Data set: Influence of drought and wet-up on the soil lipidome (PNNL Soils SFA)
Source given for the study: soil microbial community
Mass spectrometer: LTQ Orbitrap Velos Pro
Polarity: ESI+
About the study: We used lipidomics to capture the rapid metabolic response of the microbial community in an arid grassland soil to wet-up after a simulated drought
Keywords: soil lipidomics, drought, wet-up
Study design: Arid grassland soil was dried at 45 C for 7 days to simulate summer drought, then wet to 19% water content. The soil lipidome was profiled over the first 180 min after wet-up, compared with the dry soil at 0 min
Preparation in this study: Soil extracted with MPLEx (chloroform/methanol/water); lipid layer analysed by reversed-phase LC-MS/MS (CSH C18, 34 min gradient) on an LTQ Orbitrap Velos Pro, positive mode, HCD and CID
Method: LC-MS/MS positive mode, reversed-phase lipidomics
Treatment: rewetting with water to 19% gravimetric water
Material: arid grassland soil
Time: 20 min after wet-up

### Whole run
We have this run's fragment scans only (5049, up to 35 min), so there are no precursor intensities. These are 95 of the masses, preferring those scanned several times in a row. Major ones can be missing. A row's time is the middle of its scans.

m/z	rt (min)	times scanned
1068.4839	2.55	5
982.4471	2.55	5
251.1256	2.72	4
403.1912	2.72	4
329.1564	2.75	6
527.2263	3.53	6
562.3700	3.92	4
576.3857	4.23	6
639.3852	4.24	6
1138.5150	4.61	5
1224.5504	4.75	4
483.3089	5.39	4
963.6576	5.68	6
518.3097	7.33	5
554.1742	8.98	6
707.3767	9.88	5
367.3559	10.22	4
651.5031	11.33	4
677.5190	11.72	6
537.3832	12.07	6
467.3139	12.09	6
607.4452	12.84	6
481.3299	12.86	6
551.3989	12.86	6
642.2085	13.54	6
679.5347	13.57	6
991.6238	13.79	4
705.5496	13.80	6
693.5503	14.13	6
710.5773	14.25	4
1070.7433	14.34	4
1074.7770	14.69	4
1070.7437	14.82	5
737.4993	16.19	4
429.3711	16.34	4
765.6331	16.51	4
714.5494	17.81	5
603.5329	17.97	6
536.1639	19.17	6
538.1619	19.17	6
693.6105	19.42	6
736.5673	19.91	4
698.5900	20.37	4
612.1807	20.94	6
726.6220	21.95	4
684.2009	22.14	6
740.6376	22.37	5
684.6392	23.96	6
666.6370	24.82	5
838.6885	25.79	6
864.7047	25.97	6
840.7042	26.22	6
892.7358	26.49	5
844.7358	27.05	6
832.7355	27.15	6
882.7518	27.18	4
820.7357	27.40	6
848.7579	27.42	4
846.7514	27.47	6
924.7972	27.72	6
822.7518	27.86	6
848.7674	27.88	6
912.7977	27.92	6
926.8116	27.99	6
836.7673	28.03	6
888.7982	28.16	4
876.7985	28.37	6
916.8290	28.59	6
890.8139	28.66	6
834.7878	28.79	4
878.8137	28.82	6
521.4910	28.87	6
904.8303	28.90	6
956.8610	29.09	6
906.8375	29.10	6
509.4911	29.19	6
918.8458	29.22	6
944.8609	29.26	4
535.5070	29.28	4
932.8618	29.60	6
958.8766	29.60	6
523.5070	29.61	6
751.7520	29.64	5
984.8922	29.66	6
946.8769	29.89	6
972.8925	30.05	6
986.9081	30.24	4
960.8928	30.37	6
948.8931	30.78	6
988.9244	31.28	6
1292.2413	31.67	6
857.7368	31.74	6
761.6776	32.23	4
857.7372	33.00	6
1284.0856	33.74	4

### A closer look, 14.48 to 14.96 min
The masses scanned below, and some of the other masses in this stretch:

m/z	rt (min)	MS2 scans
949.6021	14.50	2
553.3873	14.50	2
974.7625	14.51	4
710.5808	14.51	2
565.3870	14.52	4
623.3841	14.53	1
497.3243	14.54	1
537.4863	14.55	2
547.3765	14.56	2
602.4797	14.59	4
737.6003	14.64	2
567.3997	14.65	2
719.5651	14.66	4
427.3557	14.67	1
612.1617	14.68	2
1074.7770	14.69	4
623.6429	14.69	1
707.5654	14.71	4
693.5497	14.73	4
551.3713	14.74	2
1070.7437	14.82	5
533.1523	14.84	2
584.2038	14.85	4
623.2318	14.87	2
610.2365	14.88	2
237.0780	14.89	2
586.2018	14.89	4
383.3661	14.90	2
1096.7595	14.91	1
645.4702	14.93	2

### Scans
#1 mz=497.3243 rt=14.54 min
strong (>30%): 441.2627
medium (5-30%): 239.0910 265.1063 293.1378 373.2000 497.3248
Precursor ion composition C31H45O5+; no structure assigned.
Peak assignments: 239.0910 C12H15O5+; 265.1063 C14H17O5+; 293.1378 C16H21O5+; 373.2000 C22H29O5+; 441.2627 C27H37O5+ loss of C4H8; 497.3248 precursor

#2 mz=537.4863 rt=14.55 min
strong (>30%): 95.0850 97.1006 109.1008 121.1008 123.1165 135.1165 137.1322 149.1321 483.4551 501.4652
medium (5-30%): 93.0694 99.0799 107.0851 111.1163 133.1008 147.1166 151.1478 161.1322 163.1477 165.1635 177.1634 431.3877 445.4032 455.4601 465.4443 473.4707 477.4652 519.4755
Ion formula C34H65O4+; adduct and structure open. Confidence 1.00. Class: Fatty Acyls.
Peak assignments: 93.0694 C7H9+; 95.0850 C7H11+; 97.1006 C7H13+; 99.0799 C6H11O+; 107.0851 C8H11+; 109.1008 C8H13+; 111.1163 C8H15+; 121.1008 C9H13+; 123.1165 C9H15+; 133.1008 C10H13+; 135.1165 C10H15+; 137.1322 C10H17+; 147.1166 C11H15+; 149.1321 C11H17+; 151.1478 C11H19+; 161.1322 C12H17+; 163.1477 C12H19+; 165.1635 C12H21+; 177.1634 C13H21+; 455.4601 C33H59+; 465.4443 C34H57+; 473.4707 C33H61O+ loss of CH2O2 + H2O; 477.4652 C32H61O2+ loss of C2H4O2; 483.4551 C34H59O+ loss of 3 H2O; 501.4652 C34H61O2+ loss of 2 H2O; 519.4755 C34H63O3+ loss of H2O

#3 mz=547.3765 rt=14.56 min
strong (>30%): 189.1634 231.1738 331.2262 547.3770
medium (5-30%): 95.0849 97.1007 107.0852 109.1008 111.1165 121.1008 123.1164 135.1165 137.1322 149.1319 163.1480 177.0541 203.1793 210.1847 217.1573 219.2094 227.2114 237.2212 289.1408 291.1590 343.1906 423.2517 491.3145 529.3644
Tentative composition C36H51O4+. Another ion of the same compound would help confirm this. Confidence 0.78.
Peak assignments: 95.0849 C7H11+; 97.1007 C7H13+; 107.0852 C8H11+; 109.1008 C8H13+; 111.1165 C8H15+; 121.1008 C9H13+; 123.1164 C9H15+; 135.1165 C10H15+; 137.1322 C10H17+; 149.1319 C11H17+; 163.1480 C12H19+; 177.0541 C10H9O3+; 189.1634 C14H21+; 203.1793 C15H23+; 217.1573 C15H21O+; 219.2094 C16H27+; 231.1738 C16H23O+; 237.2212 C16H29O+; 291.1590 C17H23O4+; 331.2262 C21H31O3+; 343.1906 C21H27O4+; 423.2517 C27H35O4+; 491.3145 C32H43O4+ loss of C4H8; 529.3644 C36H49O3+ loss of H2O; 547.3770 precursor

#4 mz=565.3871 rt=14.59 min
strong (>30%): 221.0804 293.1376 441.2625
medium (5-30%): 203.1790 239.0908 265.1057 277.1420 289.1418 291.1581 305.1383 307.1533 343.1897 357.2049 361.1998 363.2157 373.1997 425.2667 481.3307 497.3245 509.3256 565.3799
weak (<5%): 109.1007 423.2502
Likely formula C36H52O5 ([M+H]+, ion C36H53O5+). Confidence 0.81.
Peak assignments: 109.1007 C8H13+; 203.1790 C15H23+; 221.0804 C12H13O4+; 239.0908 C12H15O5+; 265.1057 C14H17O5+; 277.1420 C16H21O4+; 289.1418 C17H21O4+; 291.1581 C17H23O4+; 293.1376 C16H21O5+; 305.1383 C17H21O5+; 307.1533 C17H23O5+; 343.1897 C21H27O4+; 357.2049 C22H29O4+; 361.1998 C21H29O5+; 363.2157 C21H31O5+; 373.1997 C22H29O5+; 423.2502 C27H35O4+; 425.2667 C27H37O4+; 441.2625 C27H37O5+; 481.3307 C31H45O4+ loss of C5H8O; 497.3245 C31H45O5+ loss of C5H8; 509.3256 C32H45O5+ loss of C4H8
Ranked candidates for C36H52O5 [M+H]+: CCC(C)C(=O)C12C(=O)C3=C(OC(C)(C)C4OC34)C(CC=C(C)C)(CC(CC=C(C)C)C1(C)CCC=C(C)C)C2=O (in silico): 0.14; other: 0.86

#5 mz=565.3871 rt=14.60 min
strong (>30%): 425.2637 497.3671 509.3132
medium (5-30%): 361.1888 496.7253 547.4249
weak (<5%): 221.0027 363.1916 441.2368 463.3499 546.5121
Tentative composition C36H53O5+. This scan alone may not settle the call. Some main peaks are unassigned, so the spectrum may be mixed.

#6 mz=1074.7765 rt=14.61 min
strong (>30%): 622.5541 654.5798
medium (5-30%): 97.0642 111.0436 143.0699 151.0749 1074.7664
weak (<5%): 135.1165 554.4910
Small ions: 143.0699 C7H11O3+, 111.0436 C6H7O2+.

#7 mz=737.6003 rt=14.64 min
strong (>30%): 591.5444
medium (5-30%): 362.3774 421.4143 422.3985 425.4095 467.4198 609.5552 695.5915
Formula candidates: C43H81N2O7+, score 0.62. Under C43H81N2O7+: assigned product ions: 695.5915 C41H79N2O6+, 609.5552 C37H73N2O4+, 591.5444 C37H71N2O3+, 467.4198 C28H55N2O3+, 425.4095 C26H53N2O2+, 422.3985 C27H52NO2+, 421.4143 C27H53N2O+, 362.3774 C25H48N+. Mass differences fit C2H2O to 695.5915, C6H10O4 to 591.5444.

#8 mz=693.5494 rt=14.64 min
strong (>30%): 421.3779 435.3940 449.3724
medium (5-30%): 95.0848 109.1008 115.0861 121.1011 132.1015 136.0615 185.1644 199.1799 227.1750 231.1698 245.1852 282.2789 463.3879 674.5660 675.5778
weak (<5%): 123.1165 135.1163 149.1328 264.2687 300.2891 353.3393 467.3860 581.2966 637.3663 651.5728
Small ions: 136.0615 C5H6N5+, 132.1015 C6H14NO2+, 121.1011 C9H13+, 115.0861 C5H11N2O+, 109.1008 C8H13+, 95.0848 C7H11+.

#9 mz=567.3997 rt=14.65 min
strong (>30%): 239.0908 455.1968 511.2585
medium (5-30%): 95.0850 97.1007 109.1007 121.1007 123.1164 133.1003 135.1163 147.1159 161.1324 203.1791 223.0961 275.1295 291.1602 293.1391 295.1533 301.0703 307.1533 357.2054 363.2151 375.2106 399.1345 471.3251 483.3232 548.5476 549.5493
Small ions: 161.1324 C12H17+, 147.1159 C11H15+, 135.1163 C10H15+, 133.1003 C10H13+, 123.1164 C9H15+, 121.1007 C9H13+, 109.1007 C8H13+, 97.1007 C7H13+, 95.0850 C7H11+.

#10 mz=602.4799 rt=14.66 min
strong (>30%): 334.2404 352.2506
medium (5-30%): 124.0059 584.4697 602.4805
Tentative composition C34H68NO5S+. This scan alone may not settle the call. Confidence 0.69.
Peak assignments: 124.0059 C2H6NO3S+; 334.2404 C17H36NO3S+; 352.2506 C17H38NO4S+; 584.4697 C34H66NO4S+ loss of H2O; 602.4805 precursor

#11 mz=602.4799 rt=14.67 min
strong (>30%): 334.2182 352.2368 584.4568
Tentative composition C34H68NO5S+. This scan alone may not settle the call. Some main peaks are unassigned, so the spectrum may be mixed.

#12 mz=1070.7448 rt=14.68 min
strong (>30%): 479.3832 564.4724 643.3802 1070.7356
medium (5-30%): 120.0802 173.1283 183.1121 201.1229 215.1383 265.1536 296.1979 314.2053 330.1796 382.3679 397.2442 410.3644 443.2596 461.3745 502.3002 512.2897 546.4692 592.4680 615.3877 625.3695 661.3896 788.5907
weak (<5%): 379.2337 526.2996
Small ions: 173.1283 C8H17N2O2+, 120.0802 C8H10N+. Possible markers: 120.0802 (phenylalanine immonium).

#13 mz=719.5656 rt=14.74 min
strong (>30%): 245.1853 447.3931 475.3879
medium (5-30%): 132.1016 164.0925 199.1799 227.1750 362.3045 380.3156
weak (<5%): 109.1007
Formula candidates: C39H80N2O7P+, score 0.17; C41H75N4O6+, score 0.09. Small ions: 164.0925 C7H10N5+, 132.1016 C6H14NO2+.

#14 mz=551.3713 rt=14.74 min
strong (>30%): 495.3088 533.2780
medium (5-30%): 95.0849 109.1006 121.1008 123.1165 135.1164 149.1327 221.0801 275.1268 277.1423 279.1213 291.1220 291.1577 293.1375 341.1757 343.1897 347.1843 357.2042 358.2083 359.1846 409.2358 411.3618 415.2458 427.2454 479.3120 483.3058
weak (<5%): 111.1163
Mass differences fit C4H8 to 495.3088. Small ions: 149.1327 C11H17+, 135.1164 C10H15+, 123.1165 C9H15+, 121.1008 C9H13+, 109.1006 C8H13+, 95.0849 C7H11+.

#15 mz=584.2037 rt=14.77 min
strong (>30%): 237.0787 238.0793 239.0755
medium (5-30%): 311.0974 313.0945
Formula candidates: C29H34N3O8S+, score 0.15.

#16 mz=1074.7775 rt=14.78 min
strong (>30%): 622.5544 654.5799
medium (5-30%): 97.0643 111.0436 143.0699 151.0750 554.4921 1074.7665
Small ions: 143.0699 C7H11O3+, 111.0436 C6H7O2+, 97.0643 C6H9O+.

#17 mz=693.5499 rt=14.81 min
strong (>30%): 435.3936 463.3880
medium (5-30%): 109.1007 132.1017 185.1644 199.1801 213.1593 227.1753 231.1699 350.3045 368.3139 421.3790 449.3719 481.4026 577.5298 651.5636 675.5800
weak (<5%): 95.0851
Formula candidates: C37H78N2O7P+, score 0.13. Small ions: 132.1017 C6H14NO2+, 109.1007 C8H13+.

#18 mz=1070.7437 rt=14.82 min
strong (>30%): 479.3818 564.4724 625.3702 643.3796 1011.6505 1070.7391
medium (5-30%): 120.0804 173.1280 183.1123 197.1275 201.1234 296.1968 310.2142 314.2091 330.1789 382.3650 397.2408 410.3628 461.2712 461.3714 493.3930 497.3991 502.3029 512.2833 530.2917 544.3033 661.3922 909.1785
Small ions: 173.1280 C8H17N2O2+, 120.0804 C8H10N+.

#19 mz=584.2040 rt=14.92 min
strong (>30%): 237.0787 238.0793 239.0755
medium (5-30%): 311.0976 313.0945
Formula candidates: C29H34N3O8S+, score 0.16.

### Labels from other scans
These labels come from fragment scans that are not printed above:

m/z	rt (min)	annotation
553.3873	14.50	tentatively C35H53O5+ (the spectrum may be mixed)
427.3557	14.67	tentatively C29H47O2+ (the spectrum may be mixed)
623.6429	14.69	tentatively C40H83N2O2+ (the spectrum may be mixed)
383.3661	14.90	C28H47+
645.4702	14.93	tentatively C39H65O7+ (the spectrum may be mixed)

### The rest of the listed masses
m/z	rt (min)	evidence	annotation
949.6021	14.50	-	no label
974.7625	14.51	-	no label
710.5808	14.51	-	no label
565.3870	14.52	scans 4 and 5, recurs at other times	probably C36H52O5 [M+H]+ (perhaps background, or a peak's tail)
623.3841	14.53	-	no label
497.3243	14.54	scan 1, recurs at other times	C31H45O5+ (perhaps background, or a peak's tail)
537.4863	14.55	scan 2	C34H65O4+
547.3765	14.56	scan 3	tentatively C36H51O4+
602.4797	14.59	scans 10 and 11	tentatively C34H68NO5S+
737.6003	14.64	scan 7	no label
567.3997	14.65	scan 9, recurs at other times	no label (perhaps background, or a peak's tail)
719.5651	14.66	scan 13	no label
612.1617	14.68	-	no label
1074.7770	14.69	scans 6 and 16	no label
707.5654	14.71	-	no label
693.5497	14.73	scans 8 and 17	no label
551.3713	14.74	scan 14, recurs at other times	no label (perhaps background, or a peak's tail)
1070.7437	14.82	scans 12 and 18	no label
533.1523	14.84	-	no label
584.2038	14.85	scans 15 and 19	no label
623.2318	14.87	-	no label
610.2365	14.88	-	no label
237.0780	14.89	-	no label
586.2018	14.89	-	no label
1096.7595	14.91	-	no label